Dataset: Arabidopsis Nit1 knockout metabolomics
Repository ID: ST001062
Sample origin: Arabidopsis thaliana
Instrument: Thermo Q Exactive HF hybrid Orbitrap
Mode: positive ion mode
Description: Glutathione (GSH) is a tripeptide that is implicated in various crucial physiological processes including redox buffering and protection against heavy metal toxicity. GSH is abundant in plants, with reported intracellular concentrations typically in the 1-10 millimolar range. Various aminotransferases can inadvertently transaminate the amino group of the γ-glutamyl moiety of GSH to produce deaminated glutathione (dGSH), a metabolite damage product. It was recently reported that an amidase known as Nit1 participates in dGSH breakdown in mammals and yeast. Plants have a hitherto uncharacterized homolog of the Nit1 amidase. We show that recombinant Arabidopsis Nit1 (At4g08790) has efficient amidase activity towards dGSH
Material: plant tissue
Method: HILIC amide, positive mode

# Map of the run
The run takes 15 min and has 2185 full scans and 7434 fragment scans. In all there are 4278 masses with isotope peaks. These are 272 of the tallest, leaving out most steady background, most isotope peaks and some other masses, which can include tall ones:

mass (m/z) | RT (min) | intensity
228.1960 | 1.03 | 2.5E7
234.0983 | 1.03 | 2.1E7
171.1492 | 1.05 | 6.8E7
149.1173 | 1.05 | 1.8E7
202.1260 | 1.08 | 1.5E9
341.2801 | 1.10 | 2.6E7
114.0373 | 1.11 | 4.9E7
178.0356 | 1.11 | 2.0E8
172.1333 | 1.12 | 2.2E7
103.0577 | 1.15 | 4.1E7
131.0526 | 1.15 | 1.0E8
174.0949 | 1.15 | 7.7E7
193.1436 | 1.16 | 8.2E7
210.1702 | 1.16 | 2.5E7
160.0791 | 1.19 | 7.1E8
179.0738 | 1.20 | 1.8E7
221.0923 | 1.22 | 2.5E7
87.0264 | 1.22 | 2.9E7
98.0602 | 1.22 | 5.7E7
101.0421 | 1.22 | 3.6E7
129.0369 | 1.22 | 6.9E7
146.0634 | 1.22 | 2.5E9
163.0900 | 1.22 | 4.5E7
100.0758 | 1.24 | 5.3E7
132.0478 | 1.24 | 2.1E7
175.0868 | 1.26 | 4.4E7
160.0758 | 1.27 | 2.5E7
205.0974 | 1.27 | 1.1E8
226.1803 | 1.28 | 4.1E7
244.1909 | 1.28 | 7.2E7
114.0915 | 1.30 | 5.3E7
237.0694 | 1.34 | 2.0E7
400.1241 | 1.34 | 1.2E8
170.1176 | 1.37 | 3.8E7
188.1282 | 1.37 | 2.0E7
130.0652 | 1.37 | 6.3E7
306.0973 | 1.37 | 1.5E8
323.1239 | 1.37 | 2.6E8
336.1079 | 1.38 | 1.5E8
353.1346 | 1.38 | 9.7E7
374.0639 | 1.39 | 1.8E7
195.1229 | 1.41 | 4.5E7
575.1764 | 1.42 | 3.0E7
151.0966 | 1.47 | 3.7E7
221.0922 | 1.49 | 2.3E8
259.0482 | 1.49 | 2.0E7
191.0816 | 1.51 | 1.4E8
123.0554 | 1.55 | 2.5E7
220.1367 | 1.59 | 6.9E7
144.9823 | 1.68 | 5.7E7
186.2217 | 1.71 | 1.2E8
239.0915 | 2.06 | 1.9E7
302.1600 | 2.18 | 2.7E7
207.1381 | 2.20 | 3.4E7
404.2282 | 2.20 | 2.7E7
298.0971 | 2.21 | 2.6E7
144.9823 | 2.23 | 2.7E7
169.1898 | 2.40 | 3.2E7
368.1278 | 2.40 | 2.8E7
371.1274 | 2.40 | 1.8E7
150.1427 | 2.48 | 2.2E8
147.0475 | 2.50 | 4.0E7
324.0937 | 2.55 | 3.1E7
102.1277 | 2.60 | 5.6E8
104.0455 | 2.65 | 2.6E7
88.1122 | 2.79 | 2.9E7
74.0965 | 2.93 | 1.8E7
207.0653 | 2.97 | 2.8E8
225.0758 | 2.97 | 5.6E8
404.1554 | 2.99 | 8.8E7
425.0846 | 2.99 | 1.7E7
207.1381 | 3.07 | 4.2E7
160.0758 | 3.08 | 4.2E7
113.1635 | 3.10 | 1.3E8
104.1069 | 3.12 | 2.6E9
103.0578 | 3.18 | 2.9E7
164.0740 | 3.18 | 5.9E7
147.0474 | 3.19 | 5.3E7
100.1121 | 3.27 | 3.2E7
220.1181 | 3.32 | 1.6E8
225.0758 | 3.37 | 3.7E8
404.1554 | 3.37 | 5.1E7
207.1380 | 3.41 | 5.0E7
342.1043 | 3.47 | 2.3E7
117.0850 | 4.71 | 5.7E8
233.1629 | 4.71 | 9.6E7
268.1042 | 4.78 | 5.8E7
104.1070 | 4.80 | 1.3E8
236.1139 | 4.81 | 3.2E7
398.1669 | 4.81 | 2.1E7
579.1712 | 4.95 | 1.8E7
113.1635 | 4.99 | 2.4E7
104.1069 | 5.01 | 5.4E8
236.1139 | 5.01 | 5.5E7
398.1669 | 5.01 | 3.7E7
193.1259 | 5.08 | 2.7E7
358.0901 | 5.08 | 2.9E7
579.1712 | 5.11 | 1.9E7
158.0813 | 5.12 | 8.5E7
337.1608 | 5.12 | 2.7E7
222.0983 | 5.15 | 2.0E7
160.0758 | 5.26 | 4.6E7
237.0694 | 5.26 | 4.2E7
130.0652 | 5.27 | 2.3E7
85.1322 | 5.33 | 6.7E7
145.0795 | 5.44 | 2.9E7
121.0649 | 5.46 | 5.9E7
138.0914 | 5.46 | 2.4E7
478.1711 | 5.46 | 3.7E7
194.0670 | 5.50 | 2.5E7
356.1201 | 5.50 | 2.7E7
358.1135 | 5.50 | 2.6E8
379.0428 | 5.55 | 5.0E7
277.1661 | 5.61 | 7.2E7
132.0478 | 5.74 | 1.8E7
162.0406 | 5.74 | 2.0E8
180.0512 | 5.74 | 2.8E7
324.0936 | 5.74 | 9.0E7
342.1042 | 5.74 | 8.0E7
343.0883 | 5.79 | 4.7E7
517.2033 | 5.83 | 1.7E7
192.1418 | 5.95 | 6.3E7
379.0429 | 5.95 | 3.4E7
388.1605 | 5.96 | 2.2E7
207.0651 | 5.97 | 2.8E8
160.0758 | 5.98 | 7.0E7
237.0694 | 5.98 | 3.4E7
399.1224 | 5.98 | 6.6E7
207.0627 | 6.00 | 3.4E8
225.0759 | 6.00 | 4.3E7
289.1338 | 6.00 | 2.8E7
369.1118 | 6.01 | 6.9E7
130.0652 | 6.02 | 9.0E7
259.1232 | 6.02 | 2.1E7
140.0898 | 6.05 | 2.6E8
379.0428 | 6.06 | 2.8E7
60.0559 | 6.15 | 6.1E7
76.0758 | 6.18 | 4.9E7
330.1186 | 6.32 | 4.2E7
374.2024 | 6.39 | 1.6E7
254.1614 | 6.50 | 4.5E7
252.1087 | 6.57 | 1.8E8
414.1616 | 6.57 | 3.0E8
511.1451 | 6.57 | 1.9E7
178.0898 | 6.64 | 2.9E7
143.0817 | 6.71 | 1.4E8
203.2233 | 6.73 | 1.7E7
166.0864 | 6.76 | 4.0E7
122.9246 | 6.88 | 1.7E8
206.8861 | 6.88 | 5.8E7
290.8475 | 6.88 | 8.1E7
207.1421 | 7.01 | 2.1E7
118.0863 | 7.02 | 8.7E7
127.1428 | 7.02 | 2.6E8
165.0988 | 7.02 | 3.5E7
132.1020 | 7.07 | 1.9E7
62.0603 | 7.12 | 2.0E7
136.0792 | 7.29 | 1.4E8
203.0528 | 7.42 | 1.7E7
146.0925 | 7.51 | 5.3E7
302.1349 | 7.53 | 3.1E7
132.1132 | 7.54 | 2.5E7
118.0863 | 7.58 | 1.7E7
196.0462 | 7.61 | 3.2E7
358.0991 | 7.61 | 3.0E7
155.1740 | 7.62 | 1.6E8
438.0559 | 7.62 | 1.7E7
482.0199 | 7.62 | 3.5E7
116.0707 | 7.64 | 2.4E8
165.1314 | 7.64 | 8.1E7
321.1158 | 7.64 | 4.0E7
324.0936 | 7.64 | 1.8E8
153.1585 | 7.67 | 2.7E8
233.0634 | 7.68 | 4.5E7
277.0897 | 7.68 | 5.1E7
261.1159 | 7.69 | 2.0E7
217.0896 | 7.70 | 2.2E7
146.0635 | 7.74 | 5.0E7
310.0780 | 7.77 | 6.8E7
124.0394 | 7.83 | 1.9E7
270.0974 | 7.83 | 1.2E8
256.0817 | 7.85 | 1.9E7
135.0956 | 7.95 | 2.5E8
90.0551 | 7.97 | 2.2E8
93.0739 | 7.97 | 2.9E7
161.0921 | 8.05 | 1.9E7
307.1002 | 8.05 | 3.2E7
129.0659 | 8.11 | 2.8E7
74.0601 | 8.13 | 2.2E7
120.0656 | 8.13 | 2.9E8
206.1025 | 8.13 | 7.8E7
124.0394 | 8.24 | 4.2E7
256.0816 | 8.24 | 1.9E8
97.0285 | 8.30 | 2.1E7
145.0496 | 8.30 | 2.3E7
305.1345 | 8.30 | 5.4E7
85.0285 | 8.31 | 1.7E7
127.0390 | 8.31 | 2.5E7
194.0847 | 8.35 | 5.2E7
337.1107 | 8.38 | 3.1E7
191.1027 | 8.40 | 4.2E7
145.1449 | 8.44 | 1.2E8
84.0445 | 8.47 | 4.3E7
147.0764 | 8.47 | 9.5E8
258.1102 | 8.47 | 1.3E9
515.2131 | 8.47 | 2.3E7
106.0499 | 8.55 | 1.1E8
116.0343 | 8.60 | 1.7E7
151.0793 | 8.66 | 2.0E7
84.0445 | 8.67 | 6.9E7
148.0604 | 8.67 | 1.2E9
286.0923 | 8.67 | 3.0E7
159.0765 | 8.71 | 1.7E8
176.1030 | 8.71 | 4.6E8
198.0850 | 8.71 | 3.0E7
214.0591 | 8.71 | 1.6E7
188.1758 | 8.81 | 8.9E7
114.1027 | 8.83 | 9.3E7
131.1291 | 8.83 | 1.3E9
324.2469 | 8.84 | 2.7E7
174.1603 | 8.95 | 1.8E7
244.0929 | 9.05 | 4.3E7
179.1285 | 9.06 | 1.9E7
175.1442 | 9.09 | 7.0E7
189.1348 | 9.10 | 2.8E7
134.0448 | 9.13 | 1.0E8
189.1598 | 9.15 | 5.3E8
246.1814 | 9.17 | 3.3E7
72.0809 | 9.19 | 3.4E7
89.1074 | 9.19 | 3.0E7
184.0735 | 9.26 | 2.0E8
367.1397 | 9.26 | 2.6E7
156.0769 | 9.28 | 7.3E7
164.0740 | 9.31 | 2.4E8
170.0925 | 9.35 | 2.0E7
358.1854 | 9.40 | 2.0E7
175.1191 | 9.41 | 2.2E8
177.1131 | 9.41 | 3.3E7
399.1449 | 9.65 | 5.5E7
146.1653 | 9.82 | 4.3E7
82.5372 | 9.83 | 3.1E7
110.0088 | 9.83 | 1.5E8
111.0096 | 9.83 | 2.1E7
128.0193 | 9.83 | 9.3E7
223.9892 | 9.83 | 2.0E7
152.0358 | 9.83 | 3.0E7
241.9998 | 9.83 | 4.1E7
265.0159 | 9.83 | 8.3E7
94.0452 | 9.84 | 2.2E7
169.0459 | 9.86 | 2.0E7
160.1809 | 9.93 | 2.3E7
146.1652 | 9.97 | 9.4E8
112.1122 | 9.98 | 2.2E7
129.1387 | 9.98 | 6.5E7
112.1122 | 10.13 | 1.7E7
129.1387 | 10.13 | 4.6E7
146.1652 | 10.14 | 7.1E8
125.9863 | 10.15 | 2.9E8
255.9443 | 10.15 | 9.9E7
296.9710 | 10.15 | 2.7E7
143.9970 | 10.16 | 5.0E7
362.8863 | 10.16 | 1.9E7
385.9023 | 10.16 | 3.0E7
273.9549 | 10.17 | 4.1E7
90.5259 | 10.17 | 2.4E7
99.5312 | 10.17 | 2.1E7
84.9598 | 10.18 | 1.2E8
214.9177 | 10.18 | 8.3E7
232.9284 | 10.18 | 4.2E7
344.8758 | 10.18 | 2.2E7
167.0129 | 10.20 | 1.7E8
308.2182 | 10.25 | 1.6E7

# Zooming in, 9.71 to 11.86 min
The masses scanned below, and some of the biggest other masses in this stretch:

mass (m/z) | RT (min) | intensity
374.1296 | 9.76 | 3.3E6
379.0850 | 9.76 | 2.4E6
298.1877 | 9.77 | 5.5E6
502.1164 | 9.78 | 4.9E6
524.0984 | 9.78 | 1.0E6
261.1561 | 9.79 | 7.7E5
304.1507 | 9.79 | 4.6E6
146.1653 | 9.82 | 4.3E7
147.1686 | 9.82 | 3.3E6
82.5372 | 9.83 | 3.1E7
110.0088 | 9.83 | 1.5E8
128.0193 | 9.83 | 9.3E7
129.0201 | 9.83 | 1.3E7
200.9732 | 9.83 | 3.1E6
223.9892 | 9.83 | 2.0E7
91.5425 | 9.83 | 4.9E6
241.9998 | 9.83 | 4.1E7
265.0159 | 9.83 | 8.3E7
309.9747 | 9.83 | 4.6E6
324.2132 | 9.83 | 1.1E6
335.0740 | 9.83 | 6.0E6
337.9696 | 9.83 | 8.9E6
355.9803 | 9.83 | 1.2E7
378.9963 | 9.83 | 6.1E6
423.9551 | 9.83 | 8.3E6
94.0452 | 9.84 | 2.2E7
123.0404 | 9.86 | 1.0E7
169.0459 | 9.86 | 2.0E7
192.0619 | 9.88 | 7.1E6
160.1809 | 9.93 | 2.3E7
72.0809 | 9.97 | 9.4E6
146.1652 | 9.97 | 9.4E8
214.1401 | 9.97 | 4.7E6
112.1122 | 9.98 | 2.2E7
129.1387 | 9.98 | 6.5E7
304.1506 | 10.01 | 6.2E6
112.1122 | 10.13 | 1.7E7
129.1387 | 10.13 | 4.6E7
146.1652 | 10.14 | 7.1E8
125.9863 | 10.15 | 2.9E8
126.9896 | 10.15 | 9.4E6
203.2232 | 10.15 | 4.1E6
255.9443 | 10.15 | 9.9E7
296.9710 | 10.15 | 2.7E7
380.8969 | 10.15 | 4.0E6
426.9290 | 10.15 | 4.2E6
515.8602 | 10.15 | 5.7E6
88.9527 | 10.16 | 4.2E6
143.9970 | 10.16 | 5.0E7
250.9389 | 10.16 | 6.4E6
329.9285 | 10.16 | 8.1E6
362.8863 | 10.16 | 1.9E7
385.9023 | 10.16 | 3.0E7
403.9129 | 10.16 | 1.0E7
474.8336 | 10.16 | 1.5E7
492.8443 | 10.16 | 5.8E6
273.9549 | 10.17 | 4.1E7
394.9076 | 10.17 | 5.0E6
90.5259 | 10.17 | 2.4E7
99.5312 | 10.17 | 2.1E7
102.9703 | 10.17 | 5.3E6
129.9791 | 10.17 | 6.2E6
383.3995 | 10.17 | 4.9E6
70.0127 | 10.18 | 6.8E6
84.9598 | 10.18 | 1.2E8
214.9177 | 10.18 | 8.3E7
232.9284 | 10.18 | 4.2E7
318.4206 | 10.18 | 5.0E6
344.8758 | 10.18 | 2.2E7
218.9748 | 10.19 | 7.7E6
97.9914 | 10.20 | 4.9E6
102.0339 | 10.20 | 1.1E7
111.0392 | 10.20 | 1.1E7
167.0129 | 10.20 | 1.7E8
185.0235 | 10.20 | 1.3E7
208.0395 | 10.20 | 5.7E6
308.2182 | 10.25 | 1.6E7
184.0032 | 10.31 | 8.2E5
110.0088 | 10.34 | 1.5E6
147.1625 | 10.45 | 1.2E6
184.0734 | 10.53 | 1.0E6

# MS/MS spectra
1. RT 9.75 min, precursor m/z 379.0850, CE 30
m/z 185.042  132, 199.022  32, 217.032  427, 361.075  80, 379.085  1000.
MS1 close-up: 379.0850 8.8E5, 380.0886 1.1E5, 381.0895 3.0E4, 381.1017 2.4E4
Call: Likely formula C12H20O12 ([M+Na]+, ion C12H20NaO12+).
Peaks:
- 379.085 = C12H20NaO12+ (precursor)
- 361.075 = C12H18NaO11+ loss of H2O
- 217.032 = C6H10NaO7+
- 199.022 = C6H8NaO6+
- 185.042 = C6H10NaO5+

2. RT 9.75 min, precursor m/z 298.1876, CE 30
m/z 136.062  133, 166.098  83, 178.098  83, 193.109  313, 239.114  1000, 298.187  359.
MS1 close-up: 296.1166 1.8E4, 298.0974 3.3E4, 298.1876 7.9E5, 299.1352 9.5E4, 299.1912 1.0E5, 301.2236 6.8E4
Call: Ion formula probably C13H24N5O3+. Class: Carboxylic acids and derivatives.
Candidates for C13H24N5O3 [M]+, with the chance of each:
- Diphthamide, C[N+](C)(C)C(CCc1nc(CC(N)C(=O)O)c[nH]1)C(N)=O: 0.26
- none of these: 0.74
Peaks:
- 298.187 = C13H24N5O3+ (precursor)
- 239.114 = C10H15N4O3+ loss of C3H9N
- 193.109 = C9H13N4O+
- 178.098 = C9H12N3O+
- 166.098 = C8H12N3O+
- 136.062 = C5H6N5+

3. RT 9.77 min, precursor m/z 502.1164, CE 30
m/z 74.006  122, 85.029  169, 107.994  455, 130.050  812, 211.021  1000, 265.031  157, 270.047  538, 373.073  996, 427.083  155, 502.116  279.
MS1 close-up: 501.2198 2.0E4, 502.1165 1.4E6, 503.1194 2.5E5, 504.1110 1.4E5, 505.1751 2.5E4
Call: Likely formula C16H27N3O11S2 ([M+H]+, ion C16H28N3O11S2+).
Candidates for C16H27N3O11S2 [M+H]+, with the chance of each:
- NC(CCC(=O)NC(CSSC1OC(CO)C(O)C(O)C1O)C(=O)NCC(=O)O)C(=O)O (in silico): 0.22
- none of these: 0.78
Peaks:
- 502.116 = C16H28N3O11S2+ (precursor)
- 427.083 = C14H23N2O9S2+ loss of C2H5NO2
- 373.073 = C11H21N2O8S2+
- 130.050 = C5H8NO3+
- 85.029 = C4H5O2+
- 74.006 = C2H4NS+

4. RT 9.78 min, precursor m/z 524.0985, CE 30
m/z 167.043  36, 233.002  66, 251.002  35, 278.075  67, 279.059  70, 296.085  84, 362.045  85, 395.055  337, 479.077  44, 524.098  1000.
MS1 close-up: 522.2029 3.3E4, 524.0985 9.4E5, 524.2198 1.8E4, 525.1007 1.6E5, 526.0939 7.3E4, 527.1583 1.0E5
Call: Comes out with scan 3, and together they fit one molecule, C16H27N3O11S2, as [M+H]+ there and [M+Na]+ here. The ion is then C16H27N3NaO11S2+.
Candidates for C16H27N3O11S2 [M+Na]+, with the chance of each:
- NC(CCC(=O)NC(CSSC1OC(CO)C(O)C(O)C1O)C(=O)NCC(=O)O)C(=O)O (in silico): 0.22
- none of these: 0.78
Peaks:
- 524.098 = C16H27N3NaO11S2+ (precursor)
- 479.077 = C15H24N2NaO10S2+ loss of CH3NO
- 395.055 = C11H20N2NaO8S2+
- 167.043 = C5H8N2NaO3+

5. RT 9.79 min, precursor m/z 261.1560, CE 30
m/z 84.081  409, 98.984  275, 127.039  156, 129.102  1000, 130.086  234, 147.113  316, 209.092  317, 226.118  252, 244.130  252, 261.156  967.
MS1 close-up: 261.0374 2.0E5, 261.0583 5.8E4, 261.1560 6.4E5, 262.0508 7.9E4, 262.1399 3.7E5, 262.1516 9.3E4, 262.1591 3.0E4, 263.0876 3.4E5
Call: Likely formula C10H20N4O4 ([M+H]+, ion C10H21N4O4+).
Candidates for C10H20N4O4 [M+H]+, with the chance of each:
- Asparaginyl-Lysine, NCCCCC(NC(=O)C(N)CC(N)=O)C(=O)O: 0.32
- none of these: 0.68
Peaks:
- 261.156 = C10H21N4O4+ (precursor)
- 244.130 = C10H18N3O4+ loss of NH3
- 226.118 = C10H16N3O3+ loss of H2O + NH3
- 147.113 = C6H15N2O2+
- 130.086 = C6H12NO2+
- 129.102 = C6H13N2O+
- 127.039 = C6H7O3+
- 84.081 = C5H10N+

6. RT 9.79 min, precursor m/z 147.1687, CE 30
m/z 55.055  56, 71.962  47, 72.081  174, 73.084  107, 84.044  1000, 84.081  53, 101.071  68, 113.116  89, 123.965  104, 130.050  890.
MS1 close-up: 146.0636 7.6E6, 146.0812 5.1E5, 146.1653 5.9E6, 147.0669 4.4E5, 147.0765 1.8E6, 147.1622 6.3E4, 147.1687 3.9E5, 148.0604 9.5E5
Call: Composition C7H20N3+; not identified further. What was isolated is the M+1 isotope of that ion. The spectrum may be mixed.

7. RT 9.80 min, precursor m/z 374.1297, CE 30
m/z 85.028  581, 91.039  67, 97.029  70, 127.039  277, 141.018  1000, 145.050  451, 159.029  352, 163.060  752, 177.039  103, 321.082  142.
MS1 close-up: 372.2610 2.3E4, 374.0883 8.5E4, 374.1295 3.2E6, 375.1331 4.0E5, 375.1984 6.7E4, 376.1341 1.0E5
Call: Appears at about the same time as scan 1, and together they fit one molecule, C12H20O12, as [M+Na]+ there and [M+NH4]+ here. The ion is then C12H24NO12+.
Peaks:
- 321.082 = C12H17O10+ loss of 2 H2O + NH3
- 177.039 = C6H9O6+
- 163.060 = C6H11O5+
- 159.029 = C6H7O5+
- 145.050 = C6H9O4+
- 141.018 = C6H5O4+
- 127.039 = C6H7O3+
- 97.029 = C5H5O2+
- 91.039 = C3H7O3+
- 85.028 = C4H5O2+

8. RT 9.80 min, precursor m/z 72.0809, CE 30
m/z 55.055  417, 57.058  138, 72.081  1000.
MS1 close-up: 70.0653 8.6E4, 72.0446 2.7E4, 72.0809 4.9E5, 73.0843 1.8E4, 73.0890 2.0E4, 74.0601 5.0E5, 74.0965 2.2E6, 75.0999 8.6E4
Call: Composition C4H10N+; not identified further. Possibly formed in the source.
Peaks:
- 72.081 = C4H10N+ (precursor)
- 55.055 = C4H7+ loss of NH3

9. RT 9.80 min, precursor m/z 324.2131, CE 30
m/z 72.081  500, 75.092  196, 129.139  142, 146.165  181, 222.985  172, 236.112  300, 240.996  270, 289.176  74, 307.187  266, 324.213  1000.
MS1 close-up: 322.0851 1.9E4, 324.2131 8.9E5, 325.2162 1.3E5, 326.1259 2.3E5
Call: Ion formula probably C13H30N3O6+.
Peaks:
- 324.213 = C13H30N3O6+ (precursor)
- 307.187 = C13H27N2O6+ loss of NH3
- 289.176 = C13H25N2O5+ loss of H2O + NH3
- 236.112 = C9H18NO6+ loss of C4H12N2
- 146.165 = C7H20N3+
- 129.139 = C7H17N2+
- 75.092 = C3H11N2+
- 72.081 = C4H10N+

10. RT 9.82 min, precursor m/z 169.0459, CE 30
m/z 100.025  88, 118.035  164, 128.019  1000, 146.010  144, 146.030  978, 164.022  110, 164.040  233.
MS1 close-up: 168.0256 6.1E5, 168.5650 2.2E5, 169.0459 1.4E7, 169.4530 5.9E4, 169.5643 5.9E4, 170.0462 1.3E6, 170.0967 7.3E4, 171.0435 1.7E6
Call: Likely magnesium adduct ion: MgC5H9N2O3+.

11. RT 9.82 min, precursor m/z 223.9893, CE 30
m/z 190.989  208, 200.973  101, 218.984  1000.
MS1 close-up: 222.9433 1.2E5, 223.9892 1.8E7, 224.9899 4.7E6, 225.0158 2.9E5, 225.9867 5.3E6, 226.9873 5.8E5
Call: Reads as metal adduct ion.

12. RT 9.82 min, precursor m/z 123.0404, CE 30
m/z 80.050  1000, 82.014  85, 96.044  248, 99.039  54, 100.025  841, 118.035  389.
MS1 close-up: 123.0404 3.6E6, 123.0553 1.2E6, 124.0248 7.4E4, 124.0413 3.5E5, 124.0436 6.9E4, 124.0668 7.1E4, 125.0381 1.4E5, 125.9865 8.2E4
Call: Likely magnesium adduct ion: MgC4H7N2O+.

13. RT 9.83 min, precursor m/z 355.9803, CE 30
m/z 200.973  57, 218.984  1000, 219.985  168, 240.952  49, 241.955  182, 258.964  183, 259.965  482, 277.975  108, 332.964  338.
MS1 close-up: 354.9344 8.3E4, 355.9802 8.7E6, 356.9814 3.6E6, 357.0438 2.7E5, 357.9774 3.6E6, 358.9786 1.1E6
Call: Reads as inorganic or metal-containing ion.

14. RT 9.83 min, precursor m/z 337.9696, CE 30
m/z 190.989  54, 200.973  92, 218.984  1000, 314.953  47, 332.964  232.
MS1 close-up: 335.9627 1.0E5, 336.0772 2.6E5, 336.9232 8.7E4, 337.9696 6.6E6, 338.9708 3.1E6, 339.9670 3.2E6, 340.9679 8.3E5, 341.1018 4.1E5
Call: Reads as inorganic or metal-containing ion.

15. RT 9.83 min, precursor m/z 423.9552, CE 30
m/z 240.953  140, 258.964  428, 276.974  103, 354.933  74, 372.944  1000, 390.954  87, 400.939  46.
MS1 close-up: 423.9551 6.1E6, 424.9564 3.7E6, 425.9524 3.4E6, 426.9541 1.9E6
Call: Reads as inorganic or metal-containing ion.

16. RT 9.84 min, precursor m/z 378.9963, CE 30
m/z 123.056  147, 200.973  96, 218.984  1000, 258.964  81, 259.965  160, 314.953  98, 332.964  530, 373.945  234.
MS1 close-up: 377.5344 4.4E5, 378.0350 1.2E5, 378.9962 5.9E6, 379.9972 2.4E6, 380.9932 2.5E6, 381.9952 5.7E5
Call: Reads as inorganic or metal-containing ion.

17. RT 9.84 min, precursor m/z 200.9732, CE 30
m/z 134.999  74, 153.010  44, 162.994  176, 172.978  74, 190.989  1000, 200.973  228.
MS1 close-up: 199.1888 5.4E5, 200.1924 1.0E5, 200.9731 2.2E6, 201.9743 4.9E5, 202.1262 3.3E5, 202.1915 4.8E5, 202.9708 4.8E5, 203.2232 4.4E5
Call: Likely calcium adduct ion: CaC8H3NO3+.

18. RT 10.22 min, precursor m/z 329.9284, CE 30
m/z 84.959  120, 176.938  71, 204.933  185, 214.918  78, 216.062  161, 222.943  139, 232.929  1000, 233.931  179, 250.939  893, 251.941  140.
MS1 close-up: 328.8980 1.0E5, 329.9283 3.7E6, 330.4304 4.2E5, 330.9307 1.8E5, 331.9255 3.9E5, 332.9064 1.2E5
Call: Reads as inorganic or metal-containing ion.

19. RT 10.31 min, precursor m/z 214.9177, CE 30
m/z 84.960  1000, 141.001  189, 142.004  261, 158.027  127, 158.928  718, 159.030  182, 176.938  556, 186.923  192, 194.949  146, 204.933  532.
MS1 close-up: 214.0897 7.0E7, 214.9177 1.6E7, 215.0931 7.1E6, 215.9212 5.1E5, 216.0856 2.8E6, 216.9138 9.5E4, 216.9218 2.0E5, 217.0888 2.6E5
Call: Reads as inorganic or metal-containing ion.

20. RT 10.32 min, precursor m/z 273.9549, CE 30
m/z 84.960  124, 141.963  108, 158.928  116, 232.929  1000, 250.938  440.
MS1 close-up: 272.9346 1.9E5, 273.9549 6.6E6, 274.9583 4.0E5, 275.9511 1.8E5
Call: Reads as inorganic or metal-containing ion.

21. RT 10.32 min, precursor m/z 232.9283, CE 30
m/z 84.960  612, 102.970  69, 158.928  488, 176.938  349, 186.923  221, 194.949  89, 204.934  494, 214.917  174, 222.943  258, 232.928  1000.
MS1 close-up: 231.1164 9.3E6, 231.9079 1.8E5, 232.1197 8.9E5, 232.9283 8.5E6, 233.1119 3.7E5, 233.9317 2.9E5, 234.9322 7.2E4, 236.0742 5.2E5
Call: Reads as inorganic or metal-containing ion.

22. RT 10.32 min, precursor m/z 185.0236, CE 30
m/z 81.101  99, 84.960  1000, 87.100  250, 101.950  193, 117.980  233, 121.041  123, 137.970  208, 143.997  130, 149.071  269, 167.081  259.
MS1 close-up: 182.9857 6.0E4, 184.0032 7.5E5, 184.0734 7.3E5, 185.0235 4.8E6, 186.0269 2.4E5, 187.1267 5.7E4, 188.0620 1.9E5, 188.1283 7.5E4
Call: Reads as inorganic or metal-containing ion.

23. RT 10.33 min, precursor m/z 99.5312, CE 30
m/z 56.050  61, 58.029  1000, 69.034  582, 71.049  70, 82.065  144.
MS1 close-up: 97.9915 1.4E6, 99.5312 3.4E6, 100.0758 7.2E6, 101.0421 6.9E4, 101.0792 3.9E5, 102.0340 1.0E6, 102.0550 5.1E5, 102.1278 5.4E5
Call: Unassigned.

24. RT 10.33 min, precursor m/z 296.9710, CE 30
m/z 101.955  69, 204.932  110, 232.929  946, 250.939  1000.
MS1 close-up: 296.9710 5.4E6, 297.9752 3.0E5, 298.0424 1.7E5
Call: Reads as inorganic or metal-containing ion. This scan alone may not settle the call.

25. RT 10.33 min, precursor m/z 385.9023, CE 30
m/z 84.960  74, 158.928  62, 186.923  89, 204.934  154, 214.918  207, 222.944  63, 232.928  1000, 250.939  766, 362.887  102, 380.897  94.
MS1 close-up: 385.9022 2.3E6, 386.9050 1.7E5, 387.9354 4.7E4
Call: Reads as inorganic or metal-containing ion.

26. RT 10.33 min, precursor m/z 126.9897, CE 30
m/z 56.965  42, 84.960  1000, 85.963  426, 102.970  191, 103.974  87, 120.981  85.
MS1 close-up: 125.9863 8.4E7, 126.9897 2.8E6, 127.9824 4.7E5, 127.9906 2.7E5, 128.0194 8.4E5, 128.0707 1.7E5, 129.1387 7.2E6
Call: Reads as inorganic or metal-containing ion.

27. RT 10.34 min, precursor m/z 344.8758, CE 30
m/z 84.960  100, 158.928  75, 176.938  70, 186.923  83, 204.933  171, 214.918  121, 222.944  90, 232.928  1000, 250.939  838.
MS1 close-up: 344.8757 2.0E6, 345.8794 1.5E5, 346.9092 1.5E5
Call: Reads as inorganic or metal-containing ion.

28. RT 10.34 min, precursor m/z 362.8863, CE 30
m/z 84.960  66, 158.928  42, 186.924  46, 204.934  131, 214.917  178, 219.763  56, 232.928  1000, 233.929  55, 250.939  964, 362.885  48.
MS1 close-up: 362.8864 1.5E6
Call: Reads as inorganic or metal-containing ion.

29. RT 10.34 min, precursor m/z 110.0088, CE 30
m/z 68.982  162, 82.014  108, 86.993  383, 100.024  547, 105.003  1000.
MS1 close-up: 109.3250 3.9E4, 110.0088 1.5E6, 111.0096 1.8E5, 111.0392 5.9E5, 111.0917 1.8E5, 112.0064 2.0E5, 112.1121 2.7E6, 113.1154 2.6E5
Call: Likely magnesium adduct ion: MgC3H4NO2+.

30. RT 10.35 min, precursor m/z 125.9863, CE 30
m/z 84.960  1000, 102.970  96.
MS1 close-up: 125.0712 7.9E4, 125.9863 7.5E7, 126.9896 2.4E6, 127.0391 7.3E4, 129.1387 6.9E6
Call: Likely calcium adduct ion: CaC3H4NO2+.

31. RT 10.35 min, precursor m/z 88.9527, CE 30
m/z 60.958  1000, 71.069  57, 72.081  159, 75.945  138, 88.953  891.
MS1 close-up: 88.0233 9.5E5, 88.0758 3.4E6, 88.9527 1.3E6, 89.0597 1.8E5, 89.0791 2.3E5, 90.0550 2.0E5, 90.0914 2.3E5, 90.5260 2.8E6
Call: Reads as inorganic or metal-containing ion.

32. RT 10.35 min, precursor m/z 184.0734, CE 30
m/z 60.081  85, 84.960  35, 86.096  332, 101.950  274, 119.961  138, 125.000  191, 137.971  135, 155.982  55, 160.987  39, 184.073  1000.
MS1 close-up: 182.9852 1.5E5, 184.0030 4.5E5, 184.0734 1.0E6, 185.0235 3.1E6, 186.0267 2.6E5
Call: [M]+ of C5H15NO4P: Phosphocholine, C[N+](C)(C)CCOP(=O)([O-])O.

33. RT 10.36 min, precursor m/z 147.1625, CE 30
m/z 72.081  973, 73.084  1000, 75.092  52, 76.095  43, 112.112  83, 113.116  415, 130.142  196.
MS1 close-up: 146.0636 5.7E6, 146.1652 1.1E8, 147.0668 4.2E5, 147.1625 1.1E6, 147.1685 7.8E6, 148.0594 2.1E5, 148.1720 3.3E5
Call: By mass alone: 75.092 C3H11N2+, 72.081 C4H10N+. The spectrum may be mixed.

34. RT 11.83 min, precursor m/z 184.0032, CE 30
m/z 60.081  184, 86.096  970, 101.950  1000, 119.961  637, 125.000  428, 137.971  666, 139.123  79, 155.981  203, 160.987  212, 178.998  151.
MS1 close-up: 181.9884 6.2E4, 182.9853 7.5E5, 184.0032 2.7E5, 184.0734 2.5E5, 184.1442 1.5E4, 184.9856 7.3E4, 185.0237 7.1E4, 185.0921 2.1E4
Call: Reads as inorganic or metal-containing ion. This scan alone may not settle the call.

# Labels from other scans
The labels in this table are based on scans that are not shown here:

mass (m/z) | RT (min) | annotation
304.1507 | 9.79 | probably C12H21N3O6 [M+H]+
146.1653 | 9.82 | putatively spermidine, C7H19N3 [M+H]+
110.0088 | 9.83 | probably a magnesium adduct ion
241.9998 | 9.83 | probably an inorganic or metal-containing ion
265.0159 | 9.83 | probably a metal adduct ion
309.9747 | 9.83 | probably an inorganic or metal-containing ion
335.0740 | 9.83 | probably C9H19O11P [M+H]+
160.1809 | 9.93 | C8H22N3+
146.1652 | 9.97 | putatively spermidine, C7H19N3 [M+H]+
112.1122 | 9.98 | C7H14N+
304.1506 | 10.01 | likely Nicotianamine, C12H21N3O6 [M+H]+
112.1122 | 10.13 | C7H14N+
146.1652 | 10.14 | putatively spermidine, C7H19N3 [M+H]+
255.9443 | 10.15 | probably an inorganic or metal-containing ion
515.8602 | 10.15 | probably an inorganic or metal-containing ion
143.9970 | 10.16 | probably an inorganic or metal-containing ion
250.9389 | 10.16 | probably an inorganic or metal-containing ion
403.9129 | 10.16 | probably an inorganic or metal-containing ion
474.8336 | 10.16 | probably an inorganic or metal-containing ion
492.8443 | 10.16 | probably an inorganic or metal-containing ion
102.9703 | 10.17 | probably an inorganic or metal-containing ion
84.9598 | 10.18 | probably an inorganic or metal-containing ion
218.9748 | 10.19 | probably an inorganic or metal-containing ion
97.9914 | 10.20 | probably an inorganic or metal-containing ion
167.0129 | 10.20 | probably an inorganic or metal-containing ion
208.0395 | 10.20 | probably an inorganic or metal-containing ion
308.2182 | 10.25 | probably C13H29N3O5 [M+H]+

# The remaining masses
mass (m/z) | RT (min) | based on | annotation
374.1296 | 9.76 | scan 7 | probably C12H20O12 [M+NH4]+
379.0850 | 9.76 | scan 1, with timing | probably [M+Na]+ of the molecule that gives 374.1296 (C12H20O12)
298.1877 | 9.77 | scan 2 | tentatively C13H24N5O3+
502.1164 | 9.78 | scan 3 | probably C16H27N3O11S2 [M+H]+
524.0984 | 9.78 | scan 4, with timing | probably [M+Na]+ of the molecule that gives 502.1164 (C16H27N3O11S2)
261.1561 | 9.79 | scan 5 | probably C10H20N4O4 [M+H]+
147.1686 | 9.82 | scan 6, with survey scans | probably an isotope peak of 146.1653
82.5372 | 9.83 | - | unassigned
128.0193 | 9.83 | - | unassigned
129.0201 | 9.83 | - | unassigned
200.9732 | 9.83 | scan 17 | probably a calcium adduct ion
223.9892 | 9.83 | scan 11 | probably a metal adduct ion
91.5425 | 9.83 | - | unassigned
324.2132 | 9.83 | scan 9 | tentatively C13H30N3O6+
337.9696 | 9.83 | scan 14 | probably an inorganic or metal-containing ion
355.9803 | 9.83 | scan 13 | probably an inorganic or metal-containing ion
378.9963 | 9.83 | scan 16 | probably an inorganic or metal-containing ion
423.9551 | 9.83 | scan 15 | probably an inorganic or metal-containing ion
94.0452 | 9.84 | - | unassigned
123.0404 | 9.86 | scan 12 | probably a magnesium adduct ion
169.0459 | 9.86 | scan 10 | probably a magnesium adduct ion
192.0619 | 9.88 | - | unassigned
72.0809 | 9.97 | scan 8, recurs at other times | C4H10N+ (perhaps background, or a peak's tail)
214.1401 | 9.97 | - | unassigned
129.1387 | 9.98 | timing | probably [M+H-NH3]+ of the molecule that gives 146.1652 (putatively spermidine)
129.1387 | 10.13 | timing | probably [M+H-NH3]+ of the molecule that gives 146.1652 (putatively spermidine)
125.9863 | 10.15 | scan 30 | probably a calcium adduct ion
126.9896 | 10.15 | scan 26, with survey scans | probably an isotope peak of 125.9863
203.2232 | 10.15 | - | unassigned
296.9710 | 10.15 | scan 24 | probably an inorganic or metal-containing ion
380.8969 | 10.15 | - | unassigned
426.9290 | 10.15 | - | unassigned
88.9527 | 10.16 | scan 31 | probably an inorganic or metal-containing ion
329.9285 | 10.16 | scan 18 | probably an inorganic or metal-containing ion
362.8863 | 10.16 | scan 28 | probably an inorganic or metal-containing ion
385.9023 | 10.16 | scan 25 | probably an inorganic or metal-containing ion
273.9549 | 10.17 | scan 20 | probably an inorganic or metal-containing ion
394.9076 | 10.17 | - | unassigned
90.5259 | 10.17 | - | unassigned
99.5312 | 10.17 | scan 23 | unassigned
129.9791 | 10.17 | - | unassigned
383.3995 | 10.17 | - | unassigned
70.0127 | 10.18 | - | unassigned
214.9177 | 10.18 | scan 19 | probably an inorganic or metal-containing ion
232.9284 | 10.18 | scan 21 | probably an inorganic or metal-containing ion
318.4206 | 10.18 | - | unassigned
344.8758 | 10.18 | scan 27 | probably an inorganic or metal-containing ion
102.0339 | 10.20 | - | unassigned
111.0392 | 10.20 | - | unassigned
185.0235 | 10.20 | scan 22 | probably an inorganic or metal-containing ion
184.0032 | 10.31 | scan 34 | probably an inorganic or metal-containing ion
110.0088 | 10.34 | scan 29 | probably a magnesium adduct ion
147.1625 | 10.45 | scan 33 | unassigned
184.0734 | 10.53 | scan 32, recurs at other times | likely Phosphocholine, C5H15NO4P [M]+ (perhaps background, or a peak's tail)

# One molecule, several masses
- At 9.76 min, 2 masses probably come from one molecule, C12H20O12: 374.1296 [M+NH4]+ and 379.0850 [M+Na]+.
- At 9.78 min, 2 masses probably come from one molecule, C16H27N3O11S2: 502.1164 [M+H]+ and 524.0984 [M+Na]+.
- At 9.97 min, 2 masses probably come from one molecule, putatively spermidine (C7H19N3): 146.1652 [M+H]+ and 129.1387 [M+H-NH3]+.
- At 10.14 min, 2 masses probably come from one molecule, putatively spermidine (C7H19N3): 146.1652 [M+H]+ and 129.1387 [M+H-NH3]+.